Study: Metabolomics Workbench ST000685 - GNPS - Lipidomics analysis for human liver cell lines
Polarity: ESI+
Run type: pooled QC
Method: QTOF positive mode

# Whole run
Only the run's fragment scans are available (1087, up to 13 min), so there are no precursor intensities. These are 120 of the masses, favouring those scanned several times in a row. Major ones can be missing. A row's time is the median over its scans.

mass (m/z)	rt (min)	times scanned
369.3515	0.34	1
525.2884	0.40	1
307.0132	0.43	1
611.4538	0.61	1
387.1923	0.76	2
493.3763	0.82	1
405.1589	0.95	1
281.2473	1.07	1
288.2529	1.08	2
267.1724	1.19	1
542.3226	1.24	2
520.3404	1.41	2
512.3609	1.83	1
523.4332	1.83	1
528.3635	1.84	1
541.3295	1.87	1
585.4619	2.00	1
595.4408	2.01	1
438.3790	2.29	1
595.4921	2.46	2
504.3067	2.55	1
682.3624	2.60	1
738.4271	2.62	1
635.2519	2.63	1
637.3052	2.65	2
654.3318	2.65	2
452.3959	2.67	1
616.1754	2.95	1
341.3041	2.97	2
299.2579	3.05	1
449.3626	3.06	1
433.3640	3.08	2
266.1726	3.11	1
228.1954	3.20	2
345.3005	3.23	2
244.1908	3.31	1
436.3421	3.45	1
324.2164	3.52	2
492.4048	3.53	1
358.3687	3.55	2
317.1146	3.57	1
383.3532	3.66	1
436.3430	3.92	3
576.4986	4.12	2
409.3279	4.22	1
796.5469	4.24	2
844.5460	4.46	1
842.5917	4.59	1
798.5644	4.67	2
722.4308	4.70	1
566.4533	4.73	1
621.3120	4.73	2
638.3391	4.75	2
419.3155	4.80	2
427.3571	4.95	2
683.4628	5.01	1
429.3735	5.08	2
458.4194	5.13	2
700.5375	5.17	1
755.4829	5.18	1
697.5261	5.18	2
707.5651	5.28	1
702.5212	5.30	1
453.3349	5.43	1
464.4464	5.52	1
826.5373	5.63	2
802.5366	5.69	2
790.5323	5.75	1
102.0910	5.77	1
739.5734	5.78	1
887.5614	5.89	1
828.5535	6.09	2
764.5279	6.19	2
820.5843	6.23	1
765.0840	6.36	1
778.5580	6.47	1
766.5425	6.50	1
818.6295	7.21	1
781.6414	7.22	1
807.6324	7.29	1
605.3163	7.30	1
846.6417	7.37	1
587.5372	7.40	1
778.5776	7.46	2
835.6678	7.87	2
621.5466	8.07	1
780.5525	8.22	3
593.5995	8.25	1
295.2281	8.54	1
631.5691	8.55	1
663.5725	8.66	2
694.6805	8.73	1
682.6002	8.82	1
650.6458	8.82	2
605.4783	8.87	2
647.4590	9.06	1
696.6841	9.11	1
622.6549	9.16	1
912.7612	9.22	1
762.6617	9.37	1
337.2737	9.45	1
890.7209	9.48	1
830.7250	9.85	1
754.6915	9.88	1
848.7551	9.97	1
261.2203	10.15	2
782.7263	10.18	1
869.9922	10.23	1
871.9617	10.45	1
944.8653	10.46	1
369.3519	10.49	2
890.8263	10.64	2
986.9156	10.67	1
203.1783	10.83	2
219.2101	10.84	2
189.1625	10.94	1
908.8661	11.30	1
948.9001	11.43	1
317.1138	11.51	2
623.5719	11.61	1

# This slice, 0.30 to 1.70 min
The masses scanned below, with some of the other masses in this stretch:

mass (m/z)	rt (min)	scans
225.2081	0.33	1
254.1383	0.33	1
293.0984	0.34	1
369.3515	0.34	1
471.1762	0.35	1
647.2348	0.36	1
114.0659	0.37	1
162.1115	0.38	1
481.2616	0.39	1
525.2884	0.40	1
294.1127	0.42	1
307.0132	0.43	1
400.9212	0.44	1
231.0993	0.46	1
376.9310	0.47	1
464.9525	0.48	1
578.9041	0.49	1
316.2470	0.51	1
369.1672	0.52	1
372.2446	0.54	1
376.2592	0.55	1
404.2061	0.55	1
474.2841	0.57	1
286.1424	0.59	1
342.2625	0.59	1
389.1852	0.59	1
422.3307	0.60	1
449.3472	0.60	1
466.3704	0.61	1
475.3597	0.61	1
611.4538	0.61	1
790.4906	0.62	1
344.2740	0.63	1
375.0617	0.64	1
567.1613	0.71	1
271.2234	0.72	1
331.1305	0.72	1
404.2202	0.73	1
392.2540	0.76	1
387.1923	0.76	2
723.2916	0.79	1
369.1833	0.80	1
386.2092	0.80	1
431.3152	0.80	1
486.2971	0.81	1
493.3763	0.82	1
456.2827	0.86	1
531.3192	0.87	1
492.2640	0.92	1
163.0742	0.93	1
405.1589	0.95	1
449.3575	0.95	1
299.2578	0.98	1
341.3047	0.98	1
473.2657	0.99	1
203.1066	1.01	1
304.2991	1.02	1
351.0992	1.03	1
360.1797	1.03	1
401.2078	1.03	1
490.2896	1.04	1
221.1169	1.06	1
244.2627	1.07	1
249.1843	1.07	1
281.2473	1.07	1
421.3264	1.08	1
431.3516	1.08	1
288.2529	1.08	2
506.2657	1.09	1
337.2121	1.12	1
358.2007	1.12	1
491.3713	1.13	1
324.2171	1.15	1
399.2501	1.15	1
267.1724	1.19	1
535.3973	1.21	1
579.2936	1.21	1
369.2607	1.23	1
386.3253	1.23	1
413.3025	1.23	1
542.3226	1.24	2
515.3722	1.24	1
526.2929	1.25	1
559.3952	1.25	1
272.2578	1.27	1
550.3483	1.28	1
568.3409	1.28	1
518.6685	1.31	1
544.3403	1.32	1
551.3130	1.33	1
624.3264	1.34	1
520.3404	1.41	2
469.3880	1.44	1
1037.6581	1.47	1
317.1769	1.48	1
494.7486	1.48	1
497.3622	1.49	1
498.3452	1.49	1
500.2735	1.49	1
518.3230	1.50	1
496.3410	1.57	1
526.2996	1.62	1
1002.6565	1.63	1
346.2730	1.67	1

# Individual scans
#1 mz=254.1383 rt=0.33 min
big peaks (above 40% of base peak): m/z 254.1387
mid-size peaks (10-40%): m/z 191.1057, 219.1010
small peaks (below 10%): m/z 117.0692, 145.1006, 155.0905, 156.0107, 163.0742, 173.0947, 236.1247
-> The ion is C13H20NO4+. Confidence 0.91.

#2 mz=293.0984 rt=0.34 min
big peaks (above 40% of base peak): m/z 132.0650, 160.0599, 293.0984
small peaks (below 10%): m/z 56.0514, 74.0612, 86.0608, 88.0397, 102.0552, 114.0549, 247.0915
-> [M+H]+ of EDTA (C10H16N2O8); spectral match. O=C(O)CN(CCN(CC(=O)O)CC(=O)O)CC(=O)O No standard was run, so an isomer is possible.

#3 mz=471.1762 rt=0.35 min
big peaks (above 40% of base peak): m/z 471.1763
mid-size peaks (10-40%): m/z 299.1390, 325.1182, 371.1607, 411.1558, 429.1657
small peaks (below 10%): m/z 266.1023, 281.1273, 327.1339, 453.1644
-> Candidate ion formulas, none certain: C24H27N2O8+ 0.47. Losses from the precursor: H2O to 453.1644, C2H2O to 429.1657, C6H10O4 to 325.1182.

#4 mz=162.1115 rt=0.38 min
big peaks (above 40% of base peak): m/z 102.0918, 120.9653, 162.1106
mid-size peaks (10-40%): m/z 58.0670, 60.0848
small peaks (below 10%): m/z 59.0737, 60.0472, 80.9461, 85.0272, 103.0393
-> The ion is C7H16NO3+.

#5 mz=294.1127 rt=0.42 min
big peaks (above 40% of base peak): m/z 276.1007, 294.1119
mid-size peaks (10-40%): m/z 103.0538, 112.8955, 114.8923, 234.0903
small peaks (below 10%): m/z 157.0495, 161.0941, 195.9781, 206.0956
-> oxaprozin, O=C(O)CCc1nc(-c2ccccc2)c(-c2ccccc2)o1; C18H15NO3, [M+H]+. No standard was run. Confidence 0.96.
Structure candidates for C18H15NO3 [M+H]+, most likely first: oxaprozin, O=C(O)CCc1nc(-c2ccccc2)c(-c2ccccc2)o1 (0.96); other (0.04)

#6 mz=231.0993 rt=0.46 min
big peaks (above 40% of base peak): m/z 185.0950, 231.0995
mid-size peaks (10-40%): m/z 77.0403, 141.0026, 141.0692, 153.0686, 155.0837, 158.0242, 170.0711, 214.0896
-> Fragments with one fitting formula: 141.0692 C11H9+.

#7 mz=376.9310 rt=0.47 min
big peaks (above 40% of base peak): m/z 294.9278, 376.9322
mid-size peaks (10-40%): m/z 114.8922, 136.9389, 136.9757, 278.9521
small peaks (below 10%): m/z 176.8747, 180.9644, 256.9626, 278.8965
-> Likely inorganic or metal-containing ion. Confidence 0.80.

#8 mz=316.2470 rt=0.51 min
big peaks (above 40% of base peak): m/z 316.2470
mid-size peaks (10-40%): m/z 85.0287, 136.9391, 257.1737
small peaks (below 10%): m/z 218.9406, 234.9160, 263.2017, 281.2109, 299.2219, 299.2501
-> Level 3: CAR 10:0 | C17H33NO4 | [M+H]+.

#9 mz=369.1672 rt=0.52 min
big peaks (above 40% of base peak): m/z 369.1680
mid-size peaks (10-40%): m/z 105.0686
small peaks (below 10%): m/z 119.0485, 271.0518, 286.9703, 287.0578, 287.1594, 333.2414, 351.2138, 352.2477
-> Tentative composition C20H26NaO5+.

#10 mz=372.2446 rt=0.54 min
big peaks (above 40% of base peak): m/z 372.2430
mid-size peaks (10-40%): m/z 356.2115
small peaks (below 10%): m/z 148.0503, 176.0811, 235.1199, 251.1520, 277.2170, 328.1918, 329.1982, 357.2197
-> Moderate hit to Gentian violet cation, CN(C)c1ccc(C(=C2C=CC(=[N+](C)C)C=C2)c2ccc(N(C)C)cc2)cc1; C25H30N3 as [M]+. The formula is firmer than the structure.

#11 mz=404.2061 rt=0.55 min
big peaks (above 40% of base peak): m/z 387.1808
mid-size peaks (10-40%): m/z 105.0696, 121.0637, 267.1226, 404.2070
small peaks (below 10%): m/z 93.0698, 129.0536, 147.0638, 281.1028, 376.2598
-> C22H30NO6+; most likely C22H26O6 as [M+NH4]+. No structure assigned. Confidence 0.99.
Structure candidates for C22H26O6 [M+NH4]+, most likely first: Cc1ccc(C2OC3COC(c4ccc(C)cc4)OC3C(C(O)CO)O2)cc1 (0.47); Cc1cccc(C2OC3COC(c4cccc(C)c4)OC3C(C(O)CO)O2)c1 (0.06); Cc1ccccc1C1OC2COC(c3ccccc3C)OC2C(C(O)CO)O1 (0.05); Cc1ccc(C2OCC(C3OC(c4ccc(C)cc4)OC3C(O)CO)O2)cc1 (0.04); other (0.38)

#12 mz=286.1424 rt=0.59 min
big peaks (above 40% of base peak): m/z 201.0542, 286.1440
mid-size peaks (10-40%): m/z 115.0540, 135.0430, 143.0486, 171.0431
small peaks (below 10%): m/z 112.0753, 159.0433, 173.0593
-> [M+H]+ of Piperine (C17H19NO3); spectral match. O=C(C=CC=Cc1ccc2c(c1)OCO2)N1CCCCC1

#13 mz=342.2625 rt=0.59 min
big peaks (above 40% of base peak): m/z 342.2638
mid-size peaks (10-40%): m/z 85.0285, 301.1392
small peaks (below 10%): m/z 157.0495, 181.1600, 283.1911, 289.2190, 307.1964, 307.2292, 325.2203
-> Tentative composition C19H36NO4+.

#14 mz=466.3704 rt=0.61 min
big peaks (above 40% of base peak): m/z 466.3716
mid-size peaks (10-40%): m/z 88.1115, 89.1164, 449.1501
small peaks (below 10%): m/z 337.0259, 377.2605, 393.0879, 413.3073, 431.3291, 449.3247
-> Fragments with one fitting formula: 88.1115 C5H14N+.

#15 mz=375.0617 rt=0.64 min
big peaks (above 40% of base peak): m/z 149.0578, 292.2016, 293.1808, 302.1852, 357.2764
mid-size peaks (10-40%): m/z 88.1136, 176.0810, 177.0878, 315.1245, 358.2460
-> Unknown.

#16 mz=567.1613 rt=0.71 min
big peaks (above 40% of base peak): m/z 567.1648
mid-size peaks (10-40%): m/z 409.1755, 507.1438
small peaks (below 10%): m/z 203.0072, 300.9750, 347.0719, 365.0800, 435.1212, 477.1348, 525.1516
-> Candidate ion formulas, none certain: C24H33NaO12P+ 0.09.

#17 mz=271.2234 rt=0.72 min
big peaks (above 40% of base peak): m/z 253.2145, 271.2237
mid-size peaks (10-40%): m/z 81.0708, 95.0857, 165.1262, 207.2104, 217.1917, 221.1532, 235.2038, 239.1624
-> Losses from the precursor: 3 H2O to 217.1917.

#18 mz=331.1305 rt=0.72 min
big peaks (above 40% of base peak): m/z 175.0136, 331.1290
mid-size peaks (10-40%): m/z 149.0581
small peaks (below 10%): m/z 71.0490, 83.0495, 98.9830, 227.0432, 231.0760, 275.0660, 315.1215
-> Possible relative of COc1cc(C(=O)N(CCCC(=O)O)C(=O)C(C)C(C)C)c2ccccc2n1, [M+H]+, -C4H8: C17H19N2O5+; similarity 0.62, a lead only. Losses from the precursor: C4H8 to 275.0660. Fragments with one fitting formula: 83.0495 C5H7O+.

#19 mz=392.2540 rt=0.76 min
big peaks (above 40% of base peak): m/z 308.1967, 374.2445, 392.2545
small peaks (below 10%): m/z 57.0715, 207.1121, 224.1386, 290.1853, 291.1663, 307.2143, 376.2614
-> C21H34N3O4+; most likely C21H33N3O4 as [M+H]+. No structure assigned. Confidence 0.98.
Structure candidates for C21H33N3O4 [M+H]+, most likely first: CC(C)(C)C(=O)Nc1cc(NC(=O)C(C)(C)C)c(O)c(NC(=O)C(C)(C)C)c1 (in silico) (0.04); CC(C)CC(=O)Nc1cc(NC(=O)CC(C)C)c(O)c(NC(=O)CC(C)C)c1 (in silico) (0.04); CCCCC(=O)Nc1cc(NC(=O)CCCC)c(O)c(NC(=O)CCCC)c1 (in silico) (0.03); other (0.89)

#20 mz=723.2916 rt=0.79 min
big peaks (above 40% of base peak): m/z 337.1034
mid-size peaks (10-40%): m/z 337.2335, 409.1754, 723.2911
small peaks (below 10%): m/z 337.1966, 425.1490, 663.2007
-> Candidate ion formulas, none certain: C44H44NaO8+ 0.09.

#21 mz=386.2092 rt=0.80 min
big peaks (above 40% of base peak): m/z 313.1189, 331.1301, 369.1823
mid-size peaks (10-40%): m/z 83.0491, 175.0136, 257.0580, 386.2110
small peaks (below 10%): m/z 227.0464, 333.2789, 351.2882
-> Tentative composition C19H33NO5P+. Confidence 0.64.

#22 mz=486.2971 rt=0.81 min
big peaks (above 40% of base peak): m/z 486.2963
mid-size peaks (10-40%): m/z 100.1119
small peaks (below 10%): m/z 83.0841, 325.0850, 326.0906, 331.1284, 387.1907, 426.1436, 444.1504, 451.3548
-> Candidate ion formulas, none certain: C25H45NO6P+ 0.09. Fragments with one fitting formula: 100.1119 C6H14N+.

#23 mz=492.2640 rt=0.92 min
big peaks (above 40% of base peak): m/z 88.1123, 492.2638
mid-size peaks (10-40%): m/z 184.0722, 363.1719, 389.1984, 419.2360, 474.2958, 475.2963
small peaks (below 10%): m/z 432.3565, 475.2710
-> Fragments with one fitting formula: 88.1123 C5H14N+.

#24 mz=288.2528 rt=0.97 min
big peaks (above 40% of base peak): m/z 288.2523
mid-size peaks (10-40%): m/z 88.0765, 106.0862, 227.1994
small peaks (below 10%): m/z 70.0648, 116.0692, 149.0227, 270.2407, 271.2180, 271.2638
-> The ion is C16H34NO3+. Confidence 1.00.

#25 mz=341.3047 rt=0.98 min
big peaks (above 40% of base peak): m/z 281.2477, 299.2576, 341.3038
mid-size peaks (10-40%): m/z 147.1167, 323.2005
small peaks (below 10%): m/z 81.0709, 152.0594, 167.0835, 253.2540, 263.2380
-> Candidate ion formulas, none certain: C21H41O3+ 0.63. Losses from the precursor: C3H6 to 299.2576.

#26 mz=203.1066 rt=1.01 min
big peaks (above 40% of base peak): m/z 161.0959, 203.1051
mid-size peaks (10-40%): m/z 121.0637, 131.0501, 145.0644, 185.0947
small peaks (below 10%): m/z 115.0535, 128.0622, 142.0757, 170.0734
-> The ion is C13H15O2+. Confidence 0.99.

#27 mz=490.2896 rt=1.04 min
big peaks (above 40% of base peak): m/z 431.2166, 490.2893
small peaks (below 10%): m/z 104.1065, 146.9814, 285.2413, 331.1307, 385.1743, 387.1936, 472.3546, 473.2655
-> [M+Na]+ of C22H46NO7P. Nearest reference: LPC 14:0; the fit is partial. The spectrum gives chain length, not branching or attachment site.

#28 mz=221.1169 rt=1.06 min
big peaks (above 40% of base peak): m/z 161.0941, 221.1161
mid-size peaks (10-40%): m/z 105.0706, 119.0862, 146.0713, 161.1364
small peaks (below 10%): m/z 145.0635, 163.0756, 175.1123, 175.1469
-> The ion is C13H17O3+.

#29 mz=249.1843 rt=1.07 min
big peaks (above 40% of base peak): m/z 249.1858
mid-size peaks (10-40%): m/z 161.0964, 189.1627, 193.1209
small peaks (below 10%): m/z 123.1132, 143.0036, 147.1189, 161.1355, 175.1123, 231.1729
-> Tentative composition C16H25O2+. This scan alone may not settle the call. Confidence 0.67.

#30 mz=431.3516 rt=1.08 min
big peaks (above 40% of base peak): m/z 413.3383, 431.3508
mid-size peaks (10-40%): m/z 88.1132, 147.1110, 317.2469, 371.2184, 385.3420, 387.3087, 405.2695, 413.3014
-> Tentative composition C28H47O3+.

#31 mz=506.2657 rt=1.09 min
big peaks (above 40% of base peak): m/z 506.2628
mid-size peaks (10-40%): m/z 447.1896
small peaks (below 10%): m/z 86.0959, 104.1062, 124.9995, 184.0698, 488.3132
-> Appears at about the same time as scan 27, and together they fit one molecule, C22H46NO7P, as [M+Na]+ there and [M+K]+ here. [M+K]+ of LPC 14:0, C22H46NO7P. Confidence 0.90.

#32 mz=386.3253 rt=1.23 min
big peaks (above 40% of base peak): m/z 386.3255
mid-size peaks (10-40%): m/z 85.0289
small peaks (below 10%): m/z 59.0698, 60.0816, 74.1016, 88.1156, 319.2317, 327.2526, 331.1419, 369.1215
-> acylcarnitine; CAR 15:0; C22H43NO4; [M+H]+. Branching and the place of the chain on the backbone are not determined.

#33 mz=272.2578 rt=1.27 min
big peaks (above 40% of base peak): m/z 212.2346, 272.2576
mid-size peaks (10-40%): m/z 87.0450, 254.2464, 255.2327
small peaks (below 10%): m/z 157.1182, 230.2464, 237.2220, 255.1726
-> Tentative composition C16H34NO2+. The call may need more than this one scan.

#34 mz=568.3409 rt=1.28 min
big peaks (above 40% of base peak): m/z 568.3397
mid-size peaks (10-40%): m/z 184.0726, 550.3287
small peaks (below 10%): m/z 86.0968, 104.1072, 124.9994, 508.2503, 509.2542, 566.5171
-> Lipid: LPC 22:6 (C30H50NO7P, [M+H]+). The chain is known only by its carbons and double bonds.

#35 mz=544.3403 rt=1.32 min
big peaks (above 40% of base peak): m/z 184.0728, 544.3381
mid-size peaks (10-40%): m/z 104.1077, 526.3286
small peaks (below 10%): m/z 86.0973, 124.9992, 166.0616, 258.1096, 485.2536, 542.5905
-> [M+H]+ of LPC 20:4, C28H50NO7P (rule-based lipid annotation).

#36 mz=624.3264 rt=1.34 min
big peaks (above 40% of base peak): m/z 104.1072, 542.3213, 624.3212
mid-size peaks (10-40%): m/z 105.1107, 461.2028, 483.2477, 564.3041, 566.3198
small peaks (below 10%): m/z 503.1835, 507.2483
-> Losses from the precursor: C2H4O2 to 564.3041. Fragments with one fitting formula: 104.1072 C5H14NO+.

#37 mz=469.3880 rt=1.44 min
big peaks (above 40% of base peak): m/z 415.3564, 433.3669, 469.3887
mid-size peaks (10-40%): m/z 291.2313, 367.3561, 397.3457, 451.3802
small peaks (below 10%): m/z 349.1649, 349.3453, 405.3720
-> C28H53O5+; most likely C28H52O5 as [M+H]+. No structure assigned. Confidence 0.87.

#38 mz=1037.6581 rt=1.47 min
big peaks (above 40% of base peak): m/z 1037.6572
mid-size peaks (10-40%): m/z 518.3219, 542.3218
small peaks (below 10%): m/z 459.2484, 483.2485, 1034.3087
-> Tentative composition C50H100N2NaO14P2+. Another ion of the same compound would help confirm this. Confidence 0.65.

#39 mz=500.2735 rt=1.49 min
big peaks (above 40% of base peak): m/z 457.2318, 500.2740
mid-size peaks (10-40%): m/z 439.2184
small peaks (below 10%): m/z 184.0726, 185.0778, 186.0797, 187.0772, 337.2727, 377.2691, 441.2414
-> [M+Na]+ of LPE 18:2, C23H44NO7P. Confidence 0.93.

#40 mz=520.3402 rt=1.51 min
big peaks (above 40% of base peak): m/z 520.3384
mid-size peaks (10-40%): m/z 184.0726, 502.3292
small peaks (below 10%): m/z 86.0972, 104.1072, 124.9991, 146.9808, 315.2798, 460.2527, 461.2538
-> A weak lead: LPC 18:2, C26H50NO7P, [M+H]+. Confidence 0.57.

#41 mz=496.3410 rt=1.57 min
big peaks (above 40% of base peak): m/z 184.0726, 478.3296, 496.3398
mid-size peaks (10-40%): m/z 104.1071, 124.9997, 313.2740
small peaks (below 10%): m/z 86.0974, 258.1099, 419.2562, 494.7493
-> [M+H]+ of LPC 16:0, C24H50NO7P (rule-based lipid annotation).

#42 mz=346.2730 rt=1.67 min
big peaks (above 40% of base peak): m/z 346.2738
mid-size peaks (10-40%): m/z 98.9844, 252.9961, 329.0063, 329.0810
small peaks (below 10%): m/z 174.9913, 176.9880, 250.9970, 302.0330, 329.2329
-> Tentative composition C22H36NO2+. This scan alone may not settle the call.

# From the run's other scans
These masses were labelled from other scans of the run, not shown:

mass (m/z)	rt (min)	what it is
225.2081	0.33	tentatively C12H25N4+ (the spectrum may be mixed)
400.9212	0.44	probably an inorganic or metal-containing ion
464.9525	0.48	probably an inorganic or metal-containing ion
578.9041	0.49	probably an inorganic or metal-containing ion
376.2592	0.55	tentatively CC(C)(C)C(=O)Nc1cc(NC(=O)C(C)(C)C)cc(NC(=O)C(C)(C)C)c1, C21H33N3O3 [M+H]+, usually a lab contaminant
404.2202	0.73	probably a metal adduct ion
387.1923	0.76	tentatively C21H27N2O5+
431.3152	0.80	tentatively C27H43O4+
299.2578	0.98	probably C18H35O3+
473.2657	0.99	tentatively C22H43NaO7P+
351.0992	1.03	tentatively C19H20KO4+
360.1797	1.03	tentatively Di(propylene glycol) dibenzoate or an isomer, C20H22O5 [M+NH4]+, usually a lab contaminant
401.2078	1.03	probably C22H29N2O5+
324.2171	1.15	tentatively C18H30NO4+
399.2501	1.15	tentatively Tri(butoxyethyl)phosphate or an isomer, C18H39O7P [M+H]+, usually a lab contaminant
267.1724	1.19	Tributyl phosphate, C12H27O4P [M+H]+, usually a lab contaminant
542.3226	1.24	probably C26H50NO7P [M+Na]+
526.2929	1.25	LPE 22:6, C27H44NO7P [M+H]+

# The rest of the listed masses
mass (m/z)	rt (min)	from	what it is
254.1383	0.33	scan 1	C13H20NO4+
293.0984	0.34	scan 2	putatively EDTA, C10H16N2O8 [M+H]+, usually a lab contaminant
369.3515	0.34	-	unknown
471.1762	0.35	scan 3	unknown
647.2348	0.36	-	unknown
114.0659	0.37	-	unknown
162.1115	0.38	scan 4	probably C7H16NO3+
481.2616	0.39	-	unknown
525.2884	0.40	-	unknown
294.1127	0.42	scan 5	oxaprozin, C18H15NO3 [M+H]+
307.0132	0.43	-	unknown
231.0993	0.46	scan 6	unknown
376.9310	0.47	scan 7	probably an inorganic or metal-containing ion
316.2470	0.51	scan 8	CAR 10:0, C17H33NO4 [M+H]+
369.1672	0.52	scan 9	tentatively C20H26NaO5+
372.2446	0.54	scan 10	tentatively Gentian violet cation or an isomer, C25H30N3 [M]+, usually a lab contaminant
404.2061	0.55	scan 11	probably C22H26O6 [M+NH4]+
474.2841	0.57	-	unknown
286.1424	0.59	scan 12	putatively Piperine, C17H19NO3 [M+H]+
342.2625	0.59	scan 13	tentatively C19H36NO4+
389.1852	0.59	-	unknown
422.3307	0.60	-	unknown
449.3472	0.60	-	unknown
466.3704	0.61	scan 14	unknown
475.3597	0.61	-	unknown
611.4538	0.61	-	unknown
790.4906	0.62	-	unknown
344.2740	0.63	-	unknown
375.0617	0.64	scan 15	unknown
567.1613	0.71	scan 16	unknown
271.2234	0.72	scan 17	unknown
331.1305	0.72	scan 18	unknown
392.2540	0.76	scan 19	probably C21H33N3O4 [M+H]+
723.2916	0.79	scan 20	unknown
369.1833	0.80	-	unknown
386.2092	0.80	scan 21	tentatively C19H33NO5P+
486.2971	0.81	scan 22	unknown
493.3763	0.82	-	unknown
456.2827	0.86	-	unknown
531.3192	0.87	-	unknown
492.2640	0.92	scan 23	unknown
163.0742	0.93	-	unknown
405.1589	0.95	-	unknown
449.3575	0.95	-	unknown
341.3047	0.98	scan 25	unknown
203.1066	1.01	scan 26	C13H15O2+
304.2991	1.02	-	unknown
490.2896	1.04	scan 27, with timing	probably [M+Na]+ of the molecule that gives 506.2657 (LPC 14:0)
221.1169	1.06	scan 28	probably C13H17O3+
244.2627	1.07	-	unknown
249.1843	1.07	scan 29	tentatively C16H25O2+
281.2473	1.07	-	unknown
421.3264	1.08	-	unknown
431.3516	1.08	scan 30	tentatively C28H47O3+
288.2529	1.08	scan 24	C16H34NO3+
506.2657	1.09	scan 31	LPC 14:0, C22H46NO7P [M+K]+
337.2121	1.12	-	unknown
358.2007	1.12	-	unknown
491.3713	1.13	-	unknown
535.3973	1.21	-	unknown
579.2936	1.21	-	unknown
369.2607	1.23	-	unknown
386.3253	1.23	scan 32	CAR 15:0, C22H43NO4 [M+H]+
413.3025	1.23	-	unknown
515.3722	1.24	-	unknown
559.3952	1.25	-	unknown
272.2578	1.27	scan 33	tentatively C16H34NO2+
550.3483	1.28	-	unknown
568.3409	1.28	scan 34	LPC 22:6, C30H50NO7P [M+H]+
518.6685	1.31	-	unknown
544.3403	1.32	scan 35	LPC 20:4, C28H50NO7P [M+H]+
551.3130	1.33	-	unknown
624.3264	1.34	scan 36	unknown
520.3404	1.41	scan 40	tentatively LPC 18:2, C26H50NO7P [M+H]+
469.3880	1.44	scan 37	probably C28H52O5 [M+H]+
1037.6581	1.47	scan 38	tentatively C50H100N2NaO14P2+
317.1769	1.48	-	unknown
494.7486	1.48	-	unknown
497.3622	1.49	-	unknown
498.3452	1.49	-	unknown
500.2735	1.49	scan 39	LPE 18:2, C23H44NO7P [M+Na]+
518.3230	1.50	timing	probably [M+Na]+ of the molecule that gives 496.3410 (LPC 16:0)
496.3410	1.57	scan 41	LPC 16:0, C24H50NO7P [M+H]+
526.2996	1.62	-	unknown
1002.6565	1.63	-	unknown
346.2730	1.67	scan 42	tentatively C22H36NO2+

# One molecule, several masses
- At 1.09 min, 2 masses probably come from one molecule, LPC 14:0 (C22H46NO7P): 506.2657 [M+K]+ and 490.2896 [M+Na]+.
- At 1.57 min, 2 masses probably come from one molecule, LPC 16:0 (C24H50NO7P): 496.3410 [M+H]+ and 518.3230 [M+Na]+.